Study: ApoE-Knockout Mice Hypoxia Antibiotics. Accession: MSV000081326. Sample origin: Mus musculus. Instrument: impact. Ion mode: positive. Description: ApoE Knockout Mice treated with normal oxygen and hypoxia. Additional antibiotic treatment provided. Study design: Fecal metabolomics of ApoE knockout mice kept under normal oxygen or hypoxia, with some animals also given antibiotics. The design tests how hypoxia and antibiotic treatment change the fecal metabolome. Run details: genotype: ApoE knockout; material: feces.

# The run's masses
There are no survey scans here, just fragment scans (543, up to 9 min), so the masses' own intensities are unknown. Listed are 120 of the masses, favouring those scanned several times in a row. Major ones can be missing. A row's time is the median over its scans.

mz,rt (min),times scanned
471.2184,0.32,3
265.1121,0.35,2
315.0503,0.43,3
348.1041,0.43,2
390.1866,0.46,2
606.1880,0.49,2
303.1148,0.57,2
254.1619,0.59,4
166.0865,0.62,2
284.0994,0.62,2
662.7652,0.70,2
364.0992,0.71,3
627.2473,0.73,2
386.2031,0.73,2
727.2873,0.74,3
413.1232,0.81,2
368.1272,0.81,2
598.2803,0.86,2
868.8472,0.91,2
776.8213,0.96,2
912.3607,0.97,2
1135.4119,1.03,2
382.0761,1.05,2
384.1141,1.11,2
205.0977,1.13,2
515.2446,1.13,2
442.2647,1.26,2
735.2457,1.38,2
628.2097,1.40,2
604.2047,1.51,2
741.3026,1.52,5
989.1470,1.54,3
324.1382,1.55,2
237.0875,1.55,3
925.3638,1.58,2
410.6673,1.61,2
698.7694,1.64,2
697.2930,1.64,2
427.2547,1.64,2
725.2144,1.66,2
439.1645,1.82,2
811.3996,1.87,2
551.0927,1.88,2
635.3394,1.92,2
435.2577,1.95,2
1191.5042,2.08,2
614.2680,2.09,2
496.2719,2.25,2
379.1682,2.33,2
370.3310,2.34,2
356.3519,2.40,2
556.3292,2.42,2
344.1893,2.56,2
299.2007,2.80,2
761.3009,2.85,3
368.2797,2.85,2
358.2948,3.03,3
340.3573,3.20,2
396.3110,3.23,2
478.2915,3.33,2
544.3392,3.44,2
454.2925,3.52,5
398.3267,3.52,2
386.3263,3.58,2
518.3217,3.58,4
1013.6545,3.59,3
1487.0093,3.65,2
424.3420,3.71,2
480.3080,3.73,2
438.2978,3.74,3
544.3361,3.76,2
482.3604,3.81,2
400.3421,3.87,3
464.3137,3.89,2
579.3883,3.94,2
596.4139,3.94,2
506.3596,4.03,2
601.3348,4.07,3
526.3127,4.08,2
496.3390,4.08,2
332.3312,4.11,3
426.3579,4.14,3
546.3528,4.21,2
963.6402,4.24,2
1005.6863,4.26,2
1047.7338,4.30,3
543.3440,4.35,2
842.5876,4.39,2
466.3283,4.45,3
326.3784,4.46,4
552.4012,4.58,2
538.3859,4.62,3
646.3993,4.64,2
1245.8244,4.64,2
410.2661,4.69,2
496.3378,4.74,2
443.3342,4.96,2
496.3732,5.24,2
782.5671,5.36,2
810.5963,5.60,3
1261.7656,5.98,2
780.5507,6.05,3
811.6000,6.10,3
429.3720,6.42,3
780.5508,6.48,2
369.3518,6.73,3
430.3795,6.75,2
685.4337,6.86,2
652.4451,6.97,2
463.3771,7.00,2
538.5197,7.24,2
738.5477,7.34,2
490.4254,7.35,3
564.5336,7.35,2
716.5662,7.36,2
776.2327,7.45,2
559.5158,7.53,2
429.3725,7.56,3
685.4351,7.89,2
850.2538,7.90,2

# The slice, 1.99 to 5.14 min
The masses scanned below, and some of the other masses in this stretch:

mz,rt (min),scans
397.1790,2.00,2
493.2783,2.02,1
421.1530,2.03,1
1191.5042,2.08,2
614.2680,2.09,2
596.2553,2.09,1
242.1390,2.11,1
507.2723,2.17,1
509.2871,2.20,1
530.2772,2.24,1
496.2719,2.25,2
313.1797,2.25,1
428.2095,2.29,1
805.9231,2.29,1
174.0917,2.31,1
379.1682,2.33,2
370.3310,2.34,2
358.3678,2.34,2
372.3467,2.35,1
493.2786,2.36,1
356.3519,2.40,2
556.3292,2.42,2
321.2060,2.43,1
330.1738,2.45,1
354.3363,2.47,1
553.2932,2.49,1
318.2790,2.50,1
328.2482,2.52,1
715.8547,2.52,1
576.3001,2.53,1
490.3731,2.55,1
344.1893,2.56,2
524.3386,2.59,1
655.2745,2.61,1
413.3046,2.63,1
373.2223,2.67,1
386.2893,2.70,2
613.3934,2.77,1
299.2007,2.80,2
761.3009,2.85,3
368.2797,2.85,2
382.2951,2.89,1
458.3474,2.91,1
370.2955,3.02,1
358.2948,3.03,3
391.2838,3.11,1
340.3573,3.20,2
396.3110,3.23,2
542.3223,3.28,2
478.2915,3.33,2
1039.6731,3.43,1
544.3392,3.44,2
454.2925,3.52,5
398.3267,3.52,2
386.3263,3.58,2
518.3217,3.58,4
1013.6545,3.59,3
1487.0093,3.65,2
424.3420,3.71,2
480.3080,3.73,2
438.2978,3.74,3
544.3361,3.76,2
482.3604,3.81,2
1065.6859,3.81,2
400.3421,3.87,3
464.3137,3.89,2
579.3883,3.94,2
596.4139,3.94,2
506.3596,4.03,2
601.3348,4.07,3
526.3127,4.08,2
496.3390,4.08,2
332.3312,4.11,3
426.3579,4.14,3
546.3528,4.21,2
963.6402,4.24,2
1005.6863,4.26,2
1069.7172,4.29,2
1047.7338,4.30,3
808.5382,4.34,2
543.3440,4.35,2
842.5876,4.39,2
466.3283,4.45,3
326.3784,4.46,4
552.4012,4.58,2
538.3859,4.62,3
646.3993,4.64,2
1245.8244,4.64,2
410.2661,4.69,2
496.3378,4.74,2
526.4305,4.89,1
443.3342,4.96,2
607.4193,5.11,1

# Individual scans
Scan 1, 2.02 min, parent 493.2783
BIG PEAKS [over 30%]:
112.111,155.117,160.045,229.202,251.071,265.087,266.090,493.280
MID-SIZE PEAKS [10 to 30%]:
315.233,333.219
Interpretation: Ion C28H37N4O4+, likely [M+H]+ of C28H36N4O4; structure open. This scan alone may not settle the call. (p = 0.84).
Peak formulas, by exact mass: m/z 155.117 C8H15N2O+; m/z 229.202 C11H25N4O+; m/z 251.071 C16H11O3+; m/z 265.087 C17H13O3+; m/z 315.233 C21H31O2+ (C7H6N4O2 lost); m/z 493.280 precursor
Chance of each structure for C28H36N4O4 [M+H]+: O=C1C2c3cc(ccc3OC2c2ccc(O)cc2)C2CC(O)=NCCCN1CCCCNCCCN2 0.22; O=C1CC2NCCCNCCCCN(CCCN1)C(=O)C=Cc1ccc(O)c(c1)Oc1ccc2cc1 0.12; O=C1CC2NCCCNCCCCN(CCCN1)C(=O)C1c3c(cccc32)OC1c1ccc(O)cc1 0.12; other 0.54

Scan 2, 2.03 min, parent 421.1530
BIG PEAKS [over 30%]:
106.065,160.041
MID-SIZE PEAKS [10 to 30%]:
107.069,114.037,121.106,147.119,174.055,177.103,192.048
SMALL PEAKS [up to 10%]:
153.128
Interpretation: Ion C19H25N4O5S+, likely [M+H]+ of C19H24N4O5S; structure open. (p = 0.76).
Peak formulas, by exact mass: m/z 106.065 C7H8N+; m/z 114.037 C5H8NS+; m/z 174.055 C10H8NO2+; m/z 177.103 C10H13N2O+; m/z 192.048 C10H10NOS+
Chance of each structure for C19H24N4O5S [M+H]+: CC(N)C(=O)NC(C(=O)NC1C(=O)N2C1SC(C)(C)C2C(=O)O)c1ccccc1 0.43; other 0.57

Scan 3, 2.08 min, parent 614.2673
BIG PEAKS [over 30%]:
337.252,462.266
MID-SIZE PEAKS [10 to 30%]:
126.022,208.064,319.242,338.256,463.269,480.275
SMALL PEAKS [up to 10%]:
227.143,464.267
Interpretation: Tentative composition C26H48NO11S2+. Another ion of the same compound would help confirm this. (p = 0.53).
Peak formulas, by exact mass: m/z 126.022 C2H8NO3S+; m/z 208.064 C7H14NO4S+; m/z 227.143 C16H19O+; m/z 319.242 C24H31+; m/z 337.252 C24H33O+

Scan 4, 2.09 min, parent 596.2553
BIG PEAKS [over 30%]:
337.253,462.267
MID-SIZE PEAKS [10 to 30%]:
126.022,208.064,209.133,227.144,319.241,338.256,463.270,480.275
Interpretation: [M+H]+ of C26H45NO10S2; a weak lead is 3-Sulfocholyltaurine, CC(CCC(=O)NCCS(=O)(=O)O)C1CCC2C3C(O)CC4CC(OS(=O)(=O)O)CCC4(C)C3CC(O)C12C or something close to it. (p = 0.53).
Peak formulas, by exact mass: m/z 126.022 C2H8NO3S+; m/z 208.064 C7H14NO4S+; m/z 209.133 C16H17+; m/z 227.144 C16H19O+; m/z 319.241 C24H31+; m/z 337.253 C24H33O+; m/z 462.267 C22H40NO9+ (C4H6OS2 lost)
Chance of each structure for C26H45NO10S2 [M+H]+: 3-Sulfocholyltaurine, CC(CCC(=O)NCCS(=O)(=O)O)C1CCC2C3C(O)CC4CC(OS(=O)(=O)O)CCC4(C)C3CC(O)C12C 0.40; CC(CCC(=O)NCCS(=O)(=O)O)C1CCC2C3C(OS(=O)(=O)O)CC4CC(O)CCC4(C)C3CC(O)C12C 0.13; CC(CCC(=O)NCCS(=O)(=O)O)C1CCC2C3C(OS(=O)(=O)O)C(O)C4CC(O)CCC4(C)C3CCC12C 0.06; other 0.41

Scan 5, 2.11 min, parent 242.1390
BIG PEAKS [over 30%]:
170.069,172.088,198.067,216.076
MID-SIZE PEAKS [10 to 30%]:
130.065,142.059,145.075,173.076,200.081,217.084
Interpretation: Tentative composition C12H20NO4+. This scan alone may not settle the call. Much of the strong signal is not assigned to this ion.

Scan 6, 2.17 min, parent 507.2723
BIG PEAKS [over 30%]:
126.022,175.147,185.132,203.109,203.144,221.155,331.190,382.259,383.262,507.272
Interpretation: Tentative composition C23H43N2O8S+. (p = 0.58).
Peak formulas, by exact mass: m/z 126.022 C2H8NO3S+; m/z 175.147 C13H19+; m/z 185.132 C14H17+; m/z 203.109 C10H19O2S+; m/z 203.144 C14H19O+; m/z 221.155 C14H21O2+; m/z 331.190 C20H27O4+; m/z 382.259 C21H36NO5+ (C2H7NO3S lost); m/z 507.272 precursor
Chance of each structure for C23H42N2O8S [M+H]+: C[N+](C)(C)CC(CC(=O)[O-])OC(=O)CCCCCCCC=CCCCC(=O)NCCS(=O)(=O)O (in silico) 0.16; other 0.84

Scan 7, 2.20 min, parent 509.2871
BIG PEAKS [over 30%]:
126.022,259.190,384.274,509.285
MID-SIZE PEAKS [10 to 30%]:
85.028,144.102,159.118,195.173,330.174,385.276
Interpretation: Ion C23H45N2O8S+, likely [M+H]+ of C23H44N2O8S; structure open. (p = 0.89).
Peak formulas, by exact mass: m/z 85.028 C4H5O2+; m/z 126.022 C2H8NO3S+; m/z 144.102 C7H14NO2+; m/z 195.173 C13H23O+; m/z 259.190 C14H27O4+; m/z 330.174 C16H28NO4S+ (C7H17NO4 lost); m/z 384.274 C21H38NO5+ (C2H7NO3S lost); m/z 509.285 precursor
Chance of each structure for C23H44N2O8S [M+H]+: C[N+](C)(C)CC(CC(=O)[O-])OC(=O)CCCCCCCCCCCCC(=O)NCCS(=O)(=O)O (in silico) 0.22; other 0.78

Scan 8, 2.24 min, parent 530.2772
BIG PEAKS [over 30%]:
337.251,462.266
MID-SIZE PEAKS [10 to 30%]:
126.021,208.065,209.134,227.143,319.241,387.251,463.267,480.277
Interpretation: Tentative composition C26H44NO8S+. Another ion of the same compound would help confirm this. (p = 0.73).
Peak formulas, by exact mass: m/z 126.021 C2H8NO3S+; m/z 208.065 C7H14NO4S+; m/z 209.134 C16H17+; m/z 227.143 C16H19O+; m/z 319.241 C24H31+; m/z 337.251 C24H33O+; m/z 387.251 C24H35O4+

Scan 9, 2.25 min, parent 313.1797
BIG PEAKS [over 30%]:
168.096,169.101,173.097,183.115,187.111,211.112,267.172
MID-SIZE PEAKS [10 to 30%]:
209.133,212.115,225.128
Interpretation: Ion C20H25O3+, likely [M+H]+ of C20H24O3; structure open. (p = 0.86).
Peak formulas, by exact mass: m/z 169.101 C13H13+ (C7H12O3 lost); m/z 173.097 C12H13O+ (C8H12O2 lost); m/z 187.111 C13H15O+ (C7H10O2 lost); m/z 209.133 C16H17+ (C4H8O3 lost); m/z 211.112 C15H15O+ (C5H10O2 lost); m/z 225.128 C16H17O+ (C4H8O2 lost)
Chance of each structure for C20H24O3 [M+H]+: CCc1c(C)ccc2c1C(=O)CC1C3(C)CCCC21COC3=O 0.26; C=C(C)c1ccc2c(c1)C(=O)CC1C(C)(C(=O)O)CCCC21C (in silico) 0.08; CCc1c(C)ccc2c1C(=O)CC1C3(C)CCCC21OCC3=O 0.04; other 0.62

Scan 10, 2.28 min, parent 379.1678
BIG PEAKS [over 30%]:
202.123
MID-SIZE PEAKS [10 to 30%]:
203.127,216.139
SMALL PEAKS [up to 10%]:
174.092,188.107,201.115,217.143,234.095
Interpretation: Ion C19H27N2O4S+, likely [M+H]+ of C19H26N2O4S; structure open. This scan alone may not settle the call. (p = 0.73).
Peak formulas, by exact mass: m/z 174.092 C11H12NO+; m/z 188.107 C12H14NO+ (C7H13NO3S lost); m/z 202.123 C13H16NO+ (C6H11NO3S lost); m/z 216.139 C14H18NO+ (C5H9NO3S lost); m/z 234.095 C13H16NOS+ (C6H11NO3 lost)

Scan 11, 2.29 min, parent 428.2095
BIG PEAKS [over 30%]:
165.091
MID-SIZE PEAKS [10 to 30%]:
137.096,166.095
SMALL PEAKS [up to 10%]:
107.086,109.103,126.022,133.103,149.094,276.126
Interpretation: Ion formula C21H34NO6S+; adduct and structure open. (p = 1.00). Likely class: Benzopyrans.
Peak formulas, by exact mass: m/z 137.096 C9H13O+; m/z 165.091 C10H13O2+

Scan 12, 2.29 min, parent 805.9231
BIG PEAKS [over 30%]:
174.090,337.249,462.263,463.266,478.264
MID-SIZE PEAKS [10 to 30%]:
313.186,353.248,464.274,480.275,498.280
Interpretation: No confident match or formula.

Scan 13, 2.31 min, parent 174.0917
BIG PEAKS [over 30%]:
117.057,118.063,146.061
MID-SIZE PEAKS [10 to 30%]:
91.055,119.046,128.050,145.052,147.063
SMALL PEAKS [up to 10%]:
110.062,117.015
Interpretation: Losses from the precursor: C2H4 to 146.061, C2H6O to 128.050. By mass alone: 128.050 C9H6N+, 91.055 C7H7+. Commonly read as 91.055 (benzyl or tropylium), though other structures fit.

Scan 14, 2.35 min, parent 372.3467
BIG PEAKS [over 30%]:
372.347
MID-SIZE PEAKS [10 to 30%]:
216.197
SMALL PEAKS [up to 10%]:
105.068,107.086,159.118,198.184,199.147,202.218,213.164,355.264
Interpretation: Tentative composition C22H46NO3+. This scan alone may not settle the call.

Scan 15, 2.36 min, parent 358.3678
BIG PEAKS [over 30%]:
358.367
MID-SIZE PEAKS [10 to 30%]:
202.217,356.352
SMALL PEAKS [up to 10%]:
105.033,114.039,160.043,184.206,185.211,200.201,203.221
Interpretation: Ion C22H48NO2+, likely [M]+ of C22H48NO2; structure open. (p = 0.86).
Peak formulas, by exact mass: m/z 184.206 C12H26N+ (C10H22O2 lost); m/z 200.201 C12H26NO+ (C10H22O lost); m/z 202.217 C12H28NO+ (C10H20O lost); m/z 358.367 precursor
Chance of each structure for C22H48NO2 [M]+: C[N+](C)(CCCCCCCCCCO)CCCCCCCCCCO (in silico) 0.19; other 0.81

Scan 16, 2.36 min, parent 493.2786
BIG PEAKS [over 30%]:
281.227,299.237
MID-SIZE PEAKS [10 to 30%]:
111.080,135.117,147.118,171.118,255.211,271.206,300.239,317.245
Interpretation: Tentative composition C27H41O8+. (p = 0.73).
Peak formulas, by exact mass: m/z 111.080 C7H11O+; m/z 135.117 C10H15+; m/z 171.118 C13H15+; m/z 255.211 C19H27+; m/z 271.206 C19H27O+; m/z 281.227 C21H29+; m/z 299.237 C21H31O+ (C6H10O7 lost)
Chance of each structure: CC(=O)C1CCC2C3CC=C4CC(OC5OC(C(=O)O)C(O)C(O)C5O)CCC4(C)C3CCC12C as [M+H]+ (in silico) 0.09; 17alpha-hydroxypregnanolone glucuronide, CC(=O)C1(O)CCC2C3CCC4CC(OC5OC(C(=O)O)C(O)C(O)C5O)CCC4(C)C3CCC21C as [M+H-H2O]+ 0.03; other 0.88

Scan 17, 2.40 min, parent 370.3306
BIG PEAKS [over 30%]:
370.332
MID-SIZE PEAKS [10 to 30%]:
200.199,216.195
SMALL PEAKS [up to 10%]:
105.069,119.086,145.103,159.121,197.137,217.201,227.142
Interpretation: Tentative composition C22H44NO3+.

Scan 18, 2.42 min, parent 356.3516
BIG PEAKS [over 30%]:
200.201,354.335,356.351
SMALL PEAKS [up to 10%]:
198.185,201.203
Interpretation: Ion formula C22H46NO2+; adduct and structure open.

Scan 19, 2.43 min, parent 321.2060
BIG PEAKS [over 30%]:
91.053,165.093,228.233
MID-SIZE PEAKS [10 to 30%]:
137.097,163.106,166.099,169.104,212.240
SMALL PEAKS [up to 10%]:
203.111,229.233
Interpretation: Ion formula C19H29O4+; adduct and structure open. This scan alone may not settle the call.

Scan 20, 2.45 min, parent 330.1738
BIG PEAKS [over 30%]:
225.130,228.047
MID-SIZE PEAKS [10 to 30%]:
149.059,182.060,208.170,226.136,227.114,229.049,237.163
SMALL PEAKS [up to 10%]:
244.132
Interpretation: Tentative composition C16H28NO4S+. This scan alone may not settle the call. (p = 0.75).
Peak formulas, by exact mass: m/z 149.059 C9H9O2+; m/z 208.170 C13H22NO+ (C3H6O3S lost); m/z 225.130 C13H21OS+ (C3H7NO3 lost); m/z 226.136 C16H18O+•; m/z 227.114 C11H17NO4+•; m/z 244.132 C15H18NO2+

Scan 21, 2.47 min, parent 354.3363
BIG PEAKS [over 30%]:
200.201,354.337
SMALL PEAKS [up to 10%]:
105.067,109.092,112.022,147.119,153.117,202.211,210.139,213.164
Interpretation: Tentative composition C22H44NO2+.

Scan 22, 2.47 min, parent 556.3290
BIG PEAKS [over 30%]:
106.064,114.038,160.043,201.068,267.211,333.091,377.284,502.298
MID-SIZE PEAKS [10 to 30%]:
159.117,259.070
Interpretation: Ion formula C29H50NO7S+; adduct and structure open. This scan alone may not settle the call. (p = 0.96).
Peak formulas, by exact mass: m/z 106.064 C7H8N+; m/z 114.038 C5H8NS+; m/z 159.117 C12H15+; m/z 160.043 C6H10NO2S+; m/z 259.070 C10H13NO7+•; m/z 267.211 C20H27+; m/z 377.284 C27H37O+; m/z 502.298 C29H44NO4S+ (3 H2O lost)

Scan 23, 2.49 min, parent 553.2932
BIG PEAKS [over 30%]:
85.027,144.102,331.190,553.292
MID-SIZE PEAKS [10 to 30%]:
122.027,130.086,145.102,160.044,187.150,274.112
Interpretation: By mass alone: 130.086 C6H12NO2+.

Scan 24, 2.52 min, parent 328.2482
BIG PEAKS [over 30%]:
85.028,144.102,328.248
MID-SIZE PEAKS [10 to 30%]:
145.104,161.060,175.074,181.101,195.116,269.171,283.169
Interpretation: Tentative composition C18H34NO4+. (p = 0.89).
Peak formulas, by exact mass: m/z 85.028 C4H5O2+; m/z 144.102 C7H14NO2+ (C11H20O2 lost); m/z 161.060 C10H9O2+; m/z 328.248 precursor

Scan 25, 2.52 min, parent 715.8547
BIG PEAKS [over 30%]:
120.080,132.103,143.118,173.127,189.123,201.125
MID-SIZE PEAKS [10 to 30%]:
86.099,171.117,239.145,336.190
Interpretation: By mass alone: 171.117 C13H15+, 143.118 C7H15N2O+, 120.080 C8H10N+. Commonly read as 120.080 (phenylalanine immonium), though other structures fit.

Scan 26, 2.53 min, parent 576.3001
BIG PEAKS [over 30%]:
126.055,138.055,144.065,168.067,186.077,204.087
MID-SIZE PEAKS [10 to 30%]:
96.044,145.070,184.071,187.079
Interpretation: Tentative composition C27H46NO12+. This scan alone may not settle the call. (p = 0.81).
Peak formulas, by exact mass: m/z 96.044 C5H6NO+; m/z 126.055 C6H8NO2+; m/z 138.055 C7H8NO2+; m/z 144.065 C6H10NO3+; m/z 186.077 C8H12NO4+; m/z 204.087 C8H14NO5+

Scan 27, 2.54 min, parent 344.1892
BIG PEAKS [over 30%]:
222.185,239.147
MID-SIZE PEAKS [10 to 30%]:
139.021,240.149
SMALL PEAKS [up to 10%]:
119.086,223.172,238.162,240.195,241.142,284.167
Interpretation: Tentative composition C17H30NO4S+. (p = 0.57).
Peak formulas, by exact mass: m/z 119.086 C9H11+; m/z 139.021 C7H7OS+; m/z 222.185 C14H24NO+ (C3H6O3S lost); m/z 238.162 C14H24NS+ (C3H6O4 lost); m/z 239.147 C14H23OS+ (C3H7NO3 lost); m/z 240.195 C14H26NO2+ (C3H4O2S lost); m/z 241.142 C13H21O4+ (C4H9NS lost); m/z 284.167 C15H26NO2S+ (C2H4O2 lost)

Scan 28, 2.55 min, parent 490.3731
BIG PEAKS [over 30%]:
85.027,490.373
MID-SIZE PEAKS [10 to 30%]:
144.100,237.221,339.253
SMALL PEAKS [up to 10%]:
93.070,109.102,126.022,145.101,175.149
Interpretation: Tentative composition C26H52NO7+. This scan alone may not settle the call.

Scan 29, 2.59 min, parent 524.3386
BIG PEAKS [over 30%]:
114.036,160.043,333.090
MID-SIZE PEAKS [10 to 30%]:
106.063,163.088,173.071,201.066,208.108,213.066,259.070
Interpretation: Tentative composition C29H50NO5S+. This scan alone may not settle the call.

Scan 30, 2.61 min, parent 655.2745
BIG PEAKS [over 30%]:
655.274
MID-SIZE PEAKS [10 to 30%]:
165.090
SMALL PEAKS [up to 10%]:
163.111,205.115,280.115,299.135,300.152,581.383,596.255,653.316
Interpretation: Tentative composition C36H39N4O8+. This scan alone may not settle the call. (p = 0.78).
Peak formulas, by exact mass: m/z 163.111 C11H15O+; m/z 299.135 C12H19N4O5+; m/z 596.255 C35H36N2O7+•; m/z 655.274 precursor

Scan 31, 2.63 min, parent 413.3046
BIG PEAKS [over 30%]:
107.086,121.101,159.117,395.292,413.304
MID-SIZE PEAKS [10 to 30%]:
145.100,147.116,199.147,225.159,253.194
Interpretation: Level 3: related to the [M+H-2H2O]+ ion of Latimerol, CC(CCCC(CO)CO)C1CCC2C3C(O)CC4CC(O)CCC4(C)C3CC(O)C12C, with -H4 (-4.0313 Da). That gives C27H41O3+. The scaffold is a hypothesis.
Peak formulas, by exact mass: m/z 107.086 C8H11+; m/z 121.101 C9H13+; m/z 147.116 C11H15+; m/z 159.117 C12H15+; m/z 199.147 C15H19+; m/z 253.194 C19H25+ (C8H16O3 lost); m/z 395.292 C27H39O2+ (H2O lost); m/z 413.304 precursor

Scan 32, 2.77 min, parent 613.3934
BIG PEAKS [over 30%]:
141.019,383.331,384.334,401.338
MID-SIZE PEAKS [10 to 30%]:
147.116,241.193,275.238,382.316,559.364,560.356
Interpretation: Ion formula C33H57O10+; adduct and structure open. (p = 0.98). Likely class: Steroids and steroid derivatives.
Peak formulas, by exact mass: m/z 141.019 C6H5O4+; m/z 147.116 C11H15+; m/z 275.238 C19H31O+; m/z 383.331 C27H43O+; m/z 559.364 C33H51O7+ (3 H2O lost); m/z 560.356 C29H52O10+•

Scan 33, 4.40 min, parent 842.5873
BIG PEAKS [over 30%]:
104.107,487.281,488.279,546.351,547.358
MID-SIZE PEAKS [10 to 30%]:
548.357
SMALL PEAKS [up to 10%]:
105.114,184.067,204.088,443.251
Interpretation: Tentative composition C46H85NO10P+. This scan alone may not settle the call. (p = 0.78).
Peak formulas, by exact mass: m/z 104.107 C5H14NO+; m/z 487.281 C25H44O7P+; m/z 488.279 C24H43NO7P+; m/z 547.358 C25H56O10P+

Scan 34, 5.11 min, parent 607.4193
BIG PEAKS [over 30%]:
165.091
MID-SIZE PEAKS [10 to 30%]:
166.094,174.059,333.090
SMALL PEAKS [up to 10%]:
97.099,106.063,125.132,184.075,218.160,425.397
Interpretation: Ion formula C35H59O8+; adduct and structure open. (p = 0.92).
Peak formulas, by exact mass: m/z 125.132 C9H17+; m/z 165.091 C10H13O2+; m/z 425.397 C27H53O3+ (C8H6O5 lost)

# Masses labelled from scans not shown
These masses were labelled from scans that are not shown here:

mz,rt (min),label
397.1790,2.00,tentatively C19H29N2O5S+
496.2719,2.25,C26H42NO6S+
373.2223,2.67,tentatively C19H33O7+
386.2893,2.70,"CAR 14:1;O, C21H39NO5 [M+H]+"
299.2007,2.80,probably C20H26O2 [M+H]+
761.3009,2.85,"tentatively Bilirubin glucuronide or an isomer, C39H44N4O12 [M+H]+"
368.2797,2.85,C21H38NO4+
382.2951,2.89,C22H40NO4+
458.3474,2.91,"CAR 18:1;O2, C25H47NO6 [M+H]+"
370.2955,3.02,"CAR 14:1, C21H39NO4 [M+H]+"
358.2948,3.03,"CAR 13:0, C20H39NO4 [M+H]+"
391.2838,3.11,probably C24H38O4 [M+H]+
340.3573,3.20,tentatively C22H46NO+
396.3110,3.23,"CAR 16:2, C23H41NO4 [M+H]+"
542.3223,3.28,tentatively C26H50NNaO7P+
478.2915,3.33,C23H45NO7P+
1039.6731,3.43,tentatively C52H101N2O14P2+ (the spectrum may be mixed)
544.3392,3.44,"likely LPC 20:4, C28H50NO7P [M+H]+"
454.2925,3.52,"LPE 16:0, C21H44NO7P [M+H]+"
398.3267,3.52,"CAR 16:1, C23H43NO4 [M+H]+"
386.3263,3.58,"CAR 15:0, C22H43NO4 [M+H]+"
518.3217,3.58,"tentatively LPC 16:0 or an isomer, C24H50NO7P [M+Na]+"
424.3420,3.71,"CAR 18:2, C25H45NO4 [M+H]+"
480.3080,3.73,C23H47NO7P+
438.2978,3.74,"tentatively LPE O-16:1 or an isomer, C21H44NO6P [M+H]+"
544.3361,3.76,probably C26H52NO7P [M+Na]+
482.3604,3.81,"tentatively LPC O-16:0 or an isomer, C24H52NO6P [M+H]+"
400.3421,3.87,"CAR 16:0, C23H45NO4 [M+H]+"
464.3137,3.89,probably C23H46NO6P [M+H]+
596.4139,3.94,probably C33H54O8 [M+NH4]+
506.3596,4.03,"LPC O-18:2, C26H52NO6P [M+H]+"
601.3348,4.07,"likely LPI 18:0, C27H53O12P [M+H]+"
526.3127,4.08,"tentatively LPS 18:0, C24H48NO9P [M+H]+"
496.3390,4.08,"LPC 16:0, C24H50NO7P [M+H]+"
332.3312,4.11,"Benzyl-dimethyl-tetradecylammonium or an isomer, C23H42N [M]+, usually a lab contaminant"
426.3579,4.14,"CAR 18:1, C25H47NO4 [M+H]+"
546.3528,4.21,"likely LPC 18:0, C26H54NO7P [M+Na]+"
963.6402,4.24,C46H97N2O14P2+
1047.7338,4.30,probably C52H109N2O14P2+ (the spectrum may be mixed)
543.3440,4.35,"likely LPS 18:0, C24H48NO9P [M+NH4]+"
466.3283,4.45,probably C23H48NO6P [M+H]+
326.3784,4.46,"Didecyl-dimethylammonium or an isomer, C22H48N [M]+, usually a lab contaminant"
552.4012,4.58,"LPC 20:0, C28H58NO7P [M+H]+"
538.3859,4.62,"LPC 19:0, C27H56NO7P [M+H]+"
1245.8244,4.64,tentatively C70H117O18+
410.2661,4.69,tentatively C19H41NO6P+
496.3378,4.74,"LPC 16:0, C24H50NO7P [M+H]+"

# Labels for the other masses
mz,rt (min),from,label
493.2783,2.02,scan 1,probably C28H36N4O4 [M+H]+
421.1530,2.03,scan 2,probably C19H24N4O5S [M+H]+
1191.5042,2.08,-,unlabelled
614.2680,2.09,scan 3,tentatively C26H48NO11S2+
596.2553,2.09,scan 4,"tentatively 3-Sulfocholyltaurine or an isomer, C26H45NO10S2 [M+H]+"
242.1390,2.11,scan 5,tentatively C12H20NO4+ (the spectrum may be mixed)
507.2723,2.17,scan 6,tentatively C23H43N2O8S+
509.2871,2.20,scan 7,probably C23H44N2O8S [M+H]+
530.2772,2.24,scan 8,tentatively C26H44NO8S+
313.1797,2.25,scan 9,probably C20H24O3 [M+H]+
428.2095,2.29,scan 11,C21H34NO6S+
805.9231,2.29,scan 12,unlabelled
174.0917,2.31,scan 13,unlabelled
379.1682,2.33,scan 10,probably C19H26N2O4S [M+H]+
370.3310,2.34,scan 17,tentatively C22H44NO3+
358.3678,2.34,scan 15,probably C22H48NO2 [M]+
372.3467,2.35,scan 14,tentatively C22H46NO3+
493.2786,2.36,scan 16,tentatively C27H41O8+
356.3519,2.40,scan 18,probably C22H46NO2+
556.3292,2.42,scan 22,probably C29H50NO7S+
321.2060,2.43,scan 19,probably C19H29O4+
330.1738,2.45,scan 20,tentatively C16H28NO4S+
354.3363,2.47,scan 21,tentatively C22H44NO2+
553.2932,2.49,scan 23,unlabelled
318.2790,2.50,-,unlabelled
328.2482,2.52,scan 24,tentatively C18H34NO4+
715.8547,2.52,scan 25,unlabelled
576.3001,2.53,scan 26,tentatively C27H46NO12+
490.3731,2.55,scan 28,tentatively C26H52NO7+
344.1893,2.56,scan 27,tentatively C17H30NO4S+
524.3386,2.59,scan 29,tentatively C29H50NO5S+
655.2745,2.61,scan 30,tentatively C36H39N4O8+
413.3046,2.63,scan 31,C27H41O3+
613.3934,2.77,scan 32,C33H57O10+
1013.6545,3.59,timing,probably [2M+Na]+ of the molecule that gives 518.3217 (tentatively LPC 16:0 or an isomer)
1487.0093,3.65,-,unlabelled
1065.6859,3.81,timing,probably [2M+Na]+ of the molecule that gives 544.3361 (C26H52NO7P)
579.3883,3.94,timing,probably [M+H]+ of the molecule that gives 596.4139 (C33H54O8)
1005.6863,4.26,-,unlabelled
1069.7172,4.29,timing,probably [2M+Na]+ of the molecule that gives 546.3528 (likely LPC 18:0)
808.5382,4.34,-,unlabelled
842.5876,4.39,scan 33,tentatively C46H85NO10P+
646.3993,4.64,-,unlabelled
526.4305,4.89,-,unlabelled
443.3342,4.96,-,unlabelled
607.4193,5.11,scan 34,C35H59O8+

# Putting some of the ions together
- At 3.58 min, 2 masses probably come from one molecule, tentatively LPC 16:0 or an isomer (C24H50NO7P): 518.3217 [M+Na]+ and 1013.6545 [2M+Na]+.
- At 3.76 min, 2 masses probably come from one molecule, C26H52NO7P: 544.3361 [M+Na]+ and 1065.6859 [2M+Na]+.
- At 3.94 min, 2 masses probably come from one molecule, C33H54O8: 596.4139 [M+NH4]+ and 579.3883 [M+H]+.
- At 4.21 min, 2 masses probably come from one molecule, likely LPC 18:0 (C26H54NO7P): 546.3528 [M+Na]+ and 1069.7172 [2M+Na]+.